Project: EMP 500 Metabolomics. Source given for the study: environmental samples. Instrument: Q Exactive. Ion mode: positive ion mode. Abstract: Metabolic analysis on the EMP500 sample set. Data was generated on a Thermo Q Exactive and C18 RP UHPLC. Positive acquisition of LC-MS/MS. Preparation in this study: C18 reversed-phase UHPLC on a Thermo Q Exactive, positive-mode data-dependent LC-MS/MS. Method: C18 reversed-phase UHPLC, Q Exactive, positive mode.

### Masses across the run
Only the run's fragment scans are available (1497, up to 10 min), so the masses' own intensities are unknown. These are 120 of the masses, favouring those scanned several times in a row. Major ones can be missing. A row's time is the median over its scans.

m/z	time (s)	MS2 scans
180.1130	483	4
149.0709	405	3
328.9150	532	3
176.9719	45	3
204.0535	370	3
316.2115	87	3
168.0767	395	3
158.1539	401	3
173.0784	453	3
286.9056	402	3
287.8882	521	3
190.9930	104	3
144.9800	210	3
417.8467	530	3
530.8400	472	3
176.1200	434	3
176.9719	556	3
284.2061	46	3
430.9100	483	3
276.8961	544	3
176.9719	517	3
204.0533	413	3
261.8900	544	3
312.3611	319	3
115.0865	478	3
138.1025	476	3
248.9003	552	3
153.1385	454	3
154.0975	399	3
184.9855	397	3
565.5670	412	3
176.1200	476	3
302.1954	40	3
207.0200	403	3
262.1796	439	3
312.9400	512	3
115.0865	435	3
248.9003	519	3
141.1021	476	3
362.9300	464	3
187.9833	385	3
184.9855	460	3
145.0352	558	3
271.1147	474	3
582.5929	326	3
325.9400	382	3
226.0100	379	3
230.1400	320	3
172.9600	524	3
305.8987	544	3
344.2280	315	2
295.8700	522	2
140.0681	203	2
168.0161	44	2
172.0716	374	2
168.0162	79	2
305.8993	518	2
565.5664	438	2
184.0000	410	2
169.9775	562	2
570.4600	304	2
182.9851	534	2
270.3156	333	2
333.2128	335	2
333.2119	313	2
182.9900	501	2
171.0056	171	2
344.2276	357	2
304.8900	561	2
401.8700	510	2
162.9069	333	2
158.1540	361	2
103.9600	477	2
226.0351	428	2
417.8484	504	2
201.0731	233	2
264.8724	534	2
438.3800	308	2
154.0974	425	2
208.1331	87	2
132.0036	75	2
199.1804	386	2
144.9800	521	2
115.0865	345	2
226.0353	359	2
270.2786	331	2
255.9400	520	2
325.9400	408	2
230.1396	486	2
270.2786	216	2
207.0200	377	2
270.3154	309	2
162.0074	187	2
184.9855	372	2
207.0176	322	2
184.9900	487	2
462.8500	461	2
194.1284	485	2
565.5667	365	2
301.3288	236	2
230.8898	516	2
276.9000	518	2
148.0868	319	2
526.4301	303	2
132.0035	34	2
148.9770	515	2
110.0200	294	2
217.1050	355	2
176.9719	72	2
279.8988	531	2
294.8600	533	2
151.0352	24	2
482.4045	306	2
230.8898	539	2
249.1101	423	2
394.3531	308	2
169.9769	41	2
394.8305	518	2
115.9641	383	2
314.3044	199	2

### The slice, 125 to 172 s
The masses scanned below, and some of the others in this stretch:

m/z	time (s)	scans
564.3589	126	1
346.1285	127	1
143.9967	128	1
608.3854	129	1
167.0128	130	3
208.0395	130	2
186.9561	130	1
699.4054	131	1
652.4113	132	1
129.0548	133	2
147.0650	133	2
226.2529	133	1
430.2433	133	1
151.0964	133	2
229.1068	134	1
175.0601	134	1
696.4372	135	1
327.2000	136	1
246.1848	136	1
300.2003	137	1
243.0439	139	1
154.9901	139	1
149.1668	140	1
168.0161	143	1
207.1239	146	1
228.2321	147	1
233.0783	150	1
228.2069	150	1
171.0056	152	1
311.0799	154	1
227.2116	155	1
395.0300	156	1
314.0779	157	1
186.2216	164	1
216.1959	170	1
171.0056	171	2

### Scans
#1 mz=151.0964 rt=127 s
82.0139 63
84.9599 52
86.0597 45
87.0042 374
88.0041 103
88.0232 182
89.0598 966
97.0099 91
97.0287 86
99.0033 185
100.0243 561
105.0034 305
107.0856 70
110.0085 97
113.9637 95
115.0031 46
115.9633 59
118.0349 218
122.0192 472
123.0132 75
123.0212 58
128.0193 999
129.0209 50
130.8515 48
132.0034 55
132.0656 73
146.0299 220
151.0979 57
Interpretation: Ion formula C6H15O4+; adduct and structure open. Much of the strong signal is not assigned to this ion.

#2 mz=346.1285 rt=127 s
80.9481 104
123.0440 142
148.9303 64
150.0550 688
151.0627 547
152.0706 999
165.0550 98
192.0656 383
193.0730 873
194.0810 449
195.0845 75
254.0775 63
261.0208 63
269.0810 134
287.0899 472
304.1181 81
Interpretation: Tentative composition C18H20NO6+.
Structure candidates for C18H19NO6 [M+H]+, most likely first:
- CC(=O)NC1Oc2cc(CCO)ccc2OC1c1ccc(O)c(O)c1 (5%)
- COc1cc(NC(=O)COc2cccc(C)c2)c(C(=O)O)cc1OC (5%)
- CC(=O)NC1Oc2ccc(CCO)cc2OC1c1ccc(O)c(O)c1 (5%)
- not listed (85%)
Peak formulas, by exact mass:
- 304.1181 C16H18NO5+ (loss of C2H2O)
- 269.0810 C16H13O4+ (loss of C2H7NO2)
- 194.0810 C10H12NO3+
- 193.0730 C10H11NO3+•
- 192.0656 C10H10NO3+
- 165.0550 C9H9O3+
- 152.0706 C8H10NO2+
- 151.0627 C8H9NO2+•
- 150.0550 C8H8NO2+
- 123.0440 C7H7O2+

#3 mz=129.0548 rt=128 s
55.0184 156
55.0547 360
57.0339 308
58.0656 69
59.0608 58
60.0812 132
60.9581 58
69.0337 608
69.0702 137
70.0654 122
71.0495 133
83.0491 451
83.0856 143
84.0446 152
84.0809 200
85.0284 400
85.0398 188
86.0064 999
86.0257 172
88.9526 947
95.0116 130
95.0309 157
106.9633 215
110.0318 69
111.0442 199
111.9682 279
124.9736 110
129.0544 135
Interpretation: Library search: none. Formula: undetermined. Neutral losses: H2O to 111.0442, CH2O2 to 83.0491, C2H4O2 to 69.0337, C2H2O3 to 55.0547. Fragments with one fitting formula: 111.0442 C6H7O2+, 85.0398 C3H5N2O+, 85.0284 C4H5O2+, 84.0446 C4H6NO+, 83.0491 C5H7O+, 71.0495 C4H7O+, 69.0702 C5H9+, 69.0337 C4H5O+, 59.0608 C2H7N2+, 57.0339 C3H5O+, 55.0547 C4H7+, 55.0184 C3H3O+. Commonly read as 85.0284 (the acylcarnitine marker), 84.0446 (glutamate or glutamine fragment), though other structures fit.

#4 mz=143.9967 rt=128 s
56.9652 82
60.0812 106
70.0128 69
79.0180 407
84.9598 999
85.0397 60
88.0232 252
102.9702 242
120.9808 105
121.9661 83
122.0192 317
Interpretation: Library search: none. Formula: undetermined. Fragments with one fitting formula: 79.0180 C5H3O+.

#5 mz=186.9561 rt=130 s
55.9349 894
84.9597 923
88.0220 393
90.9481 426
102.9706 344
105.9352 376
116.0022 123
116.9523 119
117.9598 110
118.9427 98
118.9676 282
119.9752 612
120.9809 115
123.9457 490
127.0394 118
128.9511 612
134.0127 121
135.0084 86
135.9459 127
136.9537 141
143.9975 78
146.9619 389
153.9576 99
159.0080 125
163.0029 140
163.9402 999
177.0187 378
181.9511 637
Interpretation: Reads as inorganic or metal-containing ion.

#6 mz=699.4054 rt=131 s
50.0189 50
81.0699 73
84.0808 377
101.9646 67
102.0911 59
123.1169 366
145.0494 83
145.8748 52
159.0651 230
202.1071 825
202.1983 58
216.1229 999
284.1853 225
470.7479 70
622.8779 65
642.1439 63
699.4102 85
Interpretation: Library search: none. Ranked ion formulas (unconfirmed): C35H59N2O12+ 0.17. Fragments with one fitting formula: 123.1169 C9H15+, 84.0808 C5H10N+, 81.0699 C6H9+. Commonly read as 84.0808 (lysine or pipecolate immonium), though other structures fit.

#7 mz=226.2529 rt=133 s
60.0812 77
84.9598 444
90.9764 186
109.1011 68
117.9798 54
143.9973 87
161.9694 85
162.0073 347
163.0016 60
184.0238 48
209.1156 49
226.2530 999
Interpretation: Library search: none. Formula: undetermined. Fragments with one fitting formula: 60.0812 C3H10N+.

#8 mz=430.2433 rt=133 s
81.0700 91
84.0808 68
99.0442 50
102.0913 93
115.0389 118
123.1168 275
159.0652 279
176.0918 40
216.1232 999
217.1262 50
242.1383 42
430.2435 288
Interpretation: Likely COC(=O)CCC(=O)OCCN1C(C)(C)CC(OC(=O)CCC(=O)OC)CC1(C)C (C21H35NO8, [M+H]+). Class: Carboxylic acids and derivatives.
Structure candidates for C21H35NO8 [M+H]+, most likely first:
- COC(=O)CCC(=O)OCCN1C(C)(C)CC(OC(=O)CCC(=O)OC)CC1(C)C (78%)
- not listed (22%)
Peak formulas, by exact mass:
- 430.2435 precursor
- 242.1383 C12H20NO4+
- 216.1232 C10H18NO4+
- 176.0918 C7H14NO4+
- 159.0652 C7H11O4+ (piece *CCOC(=O)CCC(=O)OC)
- 123.1168 C9H15+
- 115.0389 C5H7O3+ (piece *C(=O)CCC(=O)OC)
- 102.0913 C5H12NO+
- 99.0442 C5H7O2+
- 84.0808 C5H10N+ tetrahydropyridinium (piperidine type)
- 81.0700 C6H9+

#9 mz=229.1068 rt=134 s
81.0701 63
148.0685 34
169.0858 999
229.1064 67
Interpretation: Tentative composition C11H17O5+.
Structure candidates for C11H16O5 [M+H]+, most likely first:
- 2-acetyl-3-acetyloxyhept-2-enoic acid, CCCCC(OC(C)=O)=C(C(C)=O)C(=O)O (15%)
- dimethyl 2-acetyl-2-(2-methylprop-1-enyl)propanedioate, COC(=O)C(C=C(C)C)(C(C)=O)C(=O)OC (3%)
- not listed (82%)
Peak formulas, by exact mass:
- 229.1064 precursor
- 169.0858 C9H13O3+ (loss of C2H4O2)
- 81.0701 C6H9+

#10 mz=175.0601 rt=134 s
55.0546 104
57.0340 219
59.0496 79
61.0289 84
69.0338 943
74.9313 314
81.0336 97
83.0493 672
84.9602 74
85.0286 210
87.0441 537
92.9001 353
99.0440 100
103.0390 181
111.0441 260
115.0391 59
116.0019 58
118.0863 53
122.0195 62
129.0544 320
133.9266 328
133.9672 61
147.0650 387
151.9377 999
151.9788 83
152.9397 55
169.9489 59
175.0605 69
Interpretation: C7H11O5+; most likely C7H10O5 as [M+H]+. No structure assigned.
Structure candidates, most likely first:
- O=COC1COC2C(O)COC12 as [M+H]+ (41%)
- [2-(3,4-dihydroxyoxolan-2-yl)-2-hydroxyethyl] formate, O=COCC(O)C1OCC(O)C1O as [M+H-H2O]+ (6%)
- 3,5,10,11-tetraoxatricyclo[6.2.1.02,6]undecan-7-ol, OC1C2COC(O2)C2OCOC12 as [M+H]+ (6%)
- not listed (47%)
Peak formulas, by exact mass:
- 175.0605 precursor
- 147.0650 C6H11O4+ (loss of CO)
- 129.0544 C6H9O3+ (loss of CH2O2)
- 115.0391 C5H7O3+ (loss of C2H4O2)
- 111.0441 C6H7O2+ (loss of CH2O2 + H2O)
- 103.0390 C4H7O3+ (loss of C3H4O2)
- 99.0440 C5H7O2+ (loss of C2H4O3)
- 87.0441 C4H7O2+ (loss of C3H4O3)
- 85.0286 C4H5O2+ (loss of C3H6O3)
- 83.0493 C5H7O+ (loss of C2H4O4)
- 81.0336 C5H5O+ (loss of C2H6O4)
- 69.0338 C4H5O+
- 61.0289 C2H5O2+
- 59.0496 C3H7O+
- 57.0340 C3H5O+
- 55.0546 C4H7+

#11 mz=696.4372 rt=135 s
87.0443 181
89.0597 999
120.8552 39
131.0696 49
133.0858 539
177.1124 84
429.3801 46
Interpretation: Likely HO-PEG15-OH, OCCOCCOCCOCCOCCOCCOCCOCCOCCOCCOCCOCCOCCOCCOCCO (C30H62O16, [M+NH4]+). Class: Organooxygen compounds.
Structure candidates for C30H62O16 [M+NH4]+, most likely first:
- HO-PEG15-OH, OCCOCCOCCOCCOCCOCCOCCOCCOCCOCCOCCOCCOCCOCCOCCO (89%)
- not listed (11%)
Peak formulas, by exact mass:
- 177.1124 C8H17O4+ (piece *CCOCCOCCOCCO)
- 133.0858 C6H13O3+ (piece *CCOCCOCCO)
- 131.0696 C6H11O3+
- 89.0597 C4H9O2+ (piece *CCOCCO)
- 87.0443 C4H7O2+

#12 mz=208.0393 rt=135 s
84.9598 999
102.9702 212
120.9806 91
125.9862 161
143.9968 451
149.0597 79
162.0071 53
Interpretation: Reads as calcium adduct ion (CaC7H10N3O2+).

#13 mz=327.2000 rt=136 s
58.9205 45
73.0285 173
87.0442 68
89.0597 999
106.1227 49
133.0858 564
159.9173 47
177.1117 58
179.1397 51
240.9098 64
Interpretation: Likely heptaethylene glycol, OCCOCCOCCOCCOCCOCCOCCO (C14H30O8, [M+H]+). Class: Organooxygen compounds.
Structure candidates for C14H30O8 [M+H]+, most likely first:
- heptaethylene glycol, OCCOCCOCCOCCOCCOCCOCCO (72%)
- not listed (28%)
Peak formulas, by exact mass:
- 177.1117 C8H17O4+ (piece *CCOCCOCCOCCO)
- 133.0858 C6H13O3+ (piece *CCOCCOCCO)
- 89.0597 C4H9O2+ (piece *CCOCCO)
- 87.0442 C4H7O2+
- 73.0285 C3H5O2+

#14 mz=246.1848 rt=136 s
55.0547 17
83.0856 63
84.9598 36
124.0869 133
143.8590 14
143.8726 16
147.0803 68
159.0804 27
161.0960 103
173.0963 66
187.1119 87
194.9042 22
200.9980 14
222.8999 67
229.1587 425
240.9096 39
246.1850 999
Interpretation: Ion formula C16H24NO+; adduct and structure open.
Peak formulas, by exact mass:
- 246.1850 precursor
- 229.1587 C16H21O+ (loss of NH3)
- 187.1119 C13H15O+ (loss of C3H9N)
- 173.0963 C12H13O+ (loss of C4H11N)
- 161.0960 C11H13O+ (loss of C5H11N)
- 159.0804 C11H11O+ (loss of C5H13N)
- 147.0803 C10H11O+ (loss of C6H13N)
- 83.0856 C6H11+
- 55.0547 C4H7+

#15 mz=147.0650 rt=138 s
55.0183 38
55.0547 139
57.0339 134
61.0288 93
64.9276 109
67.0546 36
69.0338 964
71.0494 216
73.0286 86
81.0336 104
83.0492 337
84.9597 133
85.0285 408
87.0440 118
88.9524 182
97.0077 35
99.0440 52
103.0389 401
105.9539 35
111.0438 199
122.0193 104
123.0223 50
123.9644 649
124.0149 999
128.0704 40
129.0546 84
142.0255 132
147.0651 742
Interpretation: Ion formula C6H11O4+; adduct and structure open.
Structure candidates, most likely first:
- Isosorbide, OC1COC2C(O)COC12 as [M+H]+ (21%)
- 1,5-anhydro-glucitol, OCC1OCC(O)C(O)C1O as [M+H-H2O]+ (8%)
- Arabino-2-deoxyhexose, OCC1OC(O)CC(O)C1O as [M+H-H2O]+ (7%)
- 2-[(1R)-1,2-dihydroxyethyl]oxolane-3,4-diol, OCC(O)C1OCC(O)C1O as [M+H-H2O]+ (5%)
- 5-[(1R)-1,2-dihydroxyethyl]oxolane-2,4-diol, OCC(O)C1OC(O)CC1O as [M+H-H2O]+ (3%)
- not listed (56%)
Peak formulas, by exact mass:
- 147.0651 precursor
- 129.0546 C6H9O3+ (loss of H2O)
- 111.0438 C6H7O2+ (loss of 2 H2O)
- 103.0389 C4H7O3+ (loss of C2H4O)
- 99.0440 C5H7O2+ (loss of CH4O2)
- 87.0440 C4H7O2+ (loss of C2H4O2)
- 85.0285 C4H5O2+ (loss of C2H6O2)
- 83.0492 C5H7O+ (loss of CH2O2 + H2O)
- 81.0336 C5H5O+
- 73.0286 C3H5O2+ (loss of C3H6O2)
- 71.0494 C4H7O+ (loss of C2H4O3)
- 69.0338 C4H5O+ (loss of C2H6O3)
- 61.0288 C2H5O2+ (loss of C4H6O2)
- 57.0339 C3H5O+ (loss of C3H6O3)
- 55.0547 C4H7+ (loss of C2H4O4)

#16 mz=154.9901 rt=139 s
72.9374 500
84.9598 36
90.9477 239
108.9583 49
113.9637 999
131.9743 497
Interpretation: Reads as inorganic or metal-containing ion.

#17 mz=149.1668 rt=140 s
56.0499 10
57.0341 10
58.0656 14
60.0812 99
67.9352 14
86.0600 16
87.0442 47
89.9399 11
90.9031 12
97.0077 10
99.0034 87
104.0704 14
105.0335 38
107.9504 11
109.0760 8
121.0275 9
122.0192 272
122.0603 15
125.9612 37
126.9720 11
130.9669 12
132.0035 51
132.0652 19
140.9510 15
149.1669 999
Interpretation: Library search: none. Formula: undetermined. Fragments with one fitting formula: 60.0812 C3H10N+.

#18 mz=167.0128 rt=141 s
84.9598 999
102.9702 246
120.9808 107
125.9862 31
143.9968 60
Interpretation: Reads as inorganic or metal-containing ion.

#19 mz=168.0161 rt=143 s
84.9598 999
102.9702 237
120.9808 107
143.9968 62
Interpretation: Reads as inorganic or metal-containing ion.

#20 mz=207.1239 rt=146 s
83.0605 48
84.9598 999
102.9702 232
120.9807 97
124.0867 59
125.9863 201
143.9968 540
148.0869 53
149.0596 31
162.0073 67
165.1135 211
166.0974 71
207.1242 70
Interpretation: Tentative composition C10H15N4O+. The call may need more than this one scan. Much of the strong signal is not assigned to this ion.

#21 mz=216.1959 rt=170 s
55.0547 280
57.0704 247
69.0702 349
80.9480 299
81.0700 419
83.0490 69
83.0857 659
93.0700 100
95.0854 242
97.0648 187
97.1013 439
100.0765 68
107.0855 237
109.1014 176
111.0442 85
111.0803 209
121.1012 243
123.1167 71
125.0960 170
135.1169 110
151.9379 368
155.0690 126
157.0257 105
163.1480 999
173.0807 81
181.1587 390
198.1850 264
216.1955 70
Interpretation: Level 3: related to the [M+H]+ ion of 12-Hydroxy lauric acid, O=C(O)CCCCCCCCCCCO, with +HN -O (-0.9840 Da). Likely C12H25NO2, observed as [M+H]+. Reads as O replaced by NH (such as acid to amide). The formula is firmer than the structure.
Peak formulas, by exact mass:
- 216.1955 precursor
- 198.1850 C12H24NO+ (loss of H2O)
- 181.1587 C12H21O+ (loss of H2O + NH3)
- 163.1480 C12H19+ (loss of 2 H2O + NH3)
- 135.1169 C10H15+
- 123.1167 C9H15+
- 121.1012 C9H13+
- 111.0803 C7H11O+
- 109.1014 C8H13+
- 107.0855 C8H11+
- 100.0765 C5H10NO+
- 97.1013 C7H13+
- 97.0648 C6H9O+
- 95.0854 C7H11+
- 93.0700 C7H9+
- 83.0857 C6H11+
- 83.0490 C5H7O+
- 81.0700 C6H9+
- 69.0702 C5H9+
- 57.0704 C4H9+
- 55.0547 C4H7+

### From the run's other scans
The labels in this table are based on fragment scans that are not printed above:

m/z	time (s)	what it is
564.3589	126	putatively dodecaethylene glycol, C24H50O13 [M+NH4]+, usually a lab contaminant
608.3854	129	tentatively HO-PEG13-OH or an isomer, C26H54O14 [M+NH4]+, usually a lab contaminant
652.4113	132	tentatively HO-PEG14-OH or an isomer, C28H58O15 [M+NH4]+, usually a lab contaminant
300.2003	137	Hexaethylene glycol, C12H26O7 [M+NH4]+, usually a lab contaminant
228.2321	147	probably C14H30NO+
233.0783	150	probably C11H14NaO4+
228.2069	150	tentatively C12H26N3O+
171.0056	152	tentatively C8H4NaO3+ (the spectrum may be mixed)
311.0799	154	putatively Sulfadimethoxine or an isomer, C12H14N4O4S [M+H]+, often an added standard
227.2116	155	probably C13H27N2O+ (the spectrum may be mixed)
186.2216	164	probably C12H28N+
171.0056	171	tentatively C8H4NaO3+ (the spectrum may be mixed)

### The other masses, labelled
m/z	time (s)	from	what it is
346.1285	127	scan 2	tentatively C18H20NO6+
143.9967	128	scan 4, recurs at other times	unlabelled (perhaps background, or a peak's tail)
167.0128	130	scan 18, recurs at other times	probably an inorganic or metal-containing ion (perhaps background, or a peak's tail)
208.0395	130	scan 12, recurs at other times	probably a calcium adduct ion (perhaps background, or a peak's tail)
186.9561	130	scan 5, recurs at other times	probably an inorganic or metal-containing ion (perhaps background, or a peak's tail)
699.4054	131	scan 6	unlabelled
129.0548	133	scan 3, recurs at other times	unlabelled (perhaps background, or a peak's tail)
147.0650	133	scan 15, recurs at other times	C6H11O4+ (perhaps background, or a peak's tail)
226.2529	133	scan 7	unlabelled
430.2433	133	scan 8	likely COC(=O)CCC(=O)OCCN1C(C)(C)CC(OC(=O)CCC(=O)OC)CC1(C)C, C21H35NO8 [M+H]+, usually a lab contaminant
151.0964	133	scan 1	probably C6H15O4+ (the spectrum may be mixed)
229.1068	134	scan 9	tentatively C11H17O5+
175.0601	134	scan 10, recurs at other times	probably C7H10O5 [M+H]+ (perhaps background, or a peak's tail)
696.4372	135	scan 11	likely HO-PEG15-OH, C30H62O16 [M+NH4]+, usually a lab contaminant
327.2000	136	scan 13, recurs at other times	likely heptaethylene glycol, C14H30O8 [M+H]+, usually a lab contaminant (perhaps background, or a peak's tail)
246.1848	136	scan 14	C16H24NO+
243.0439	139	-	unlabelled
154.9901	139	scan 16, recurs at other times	probably an inorganic or metal-containing ion (perhaps background, or a peak's tail)
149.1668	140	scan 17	unlabelled
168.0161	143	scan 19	probably an inorganic or metal-containing ion
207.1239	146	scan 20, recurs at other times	tentatively C10H15N4O+ (the spectrum may be mixed) (perhaps background, or a peak's tail)
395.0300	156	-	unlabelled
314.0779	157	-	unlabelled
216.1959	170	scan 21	probably C12H25NO2 [M+H]+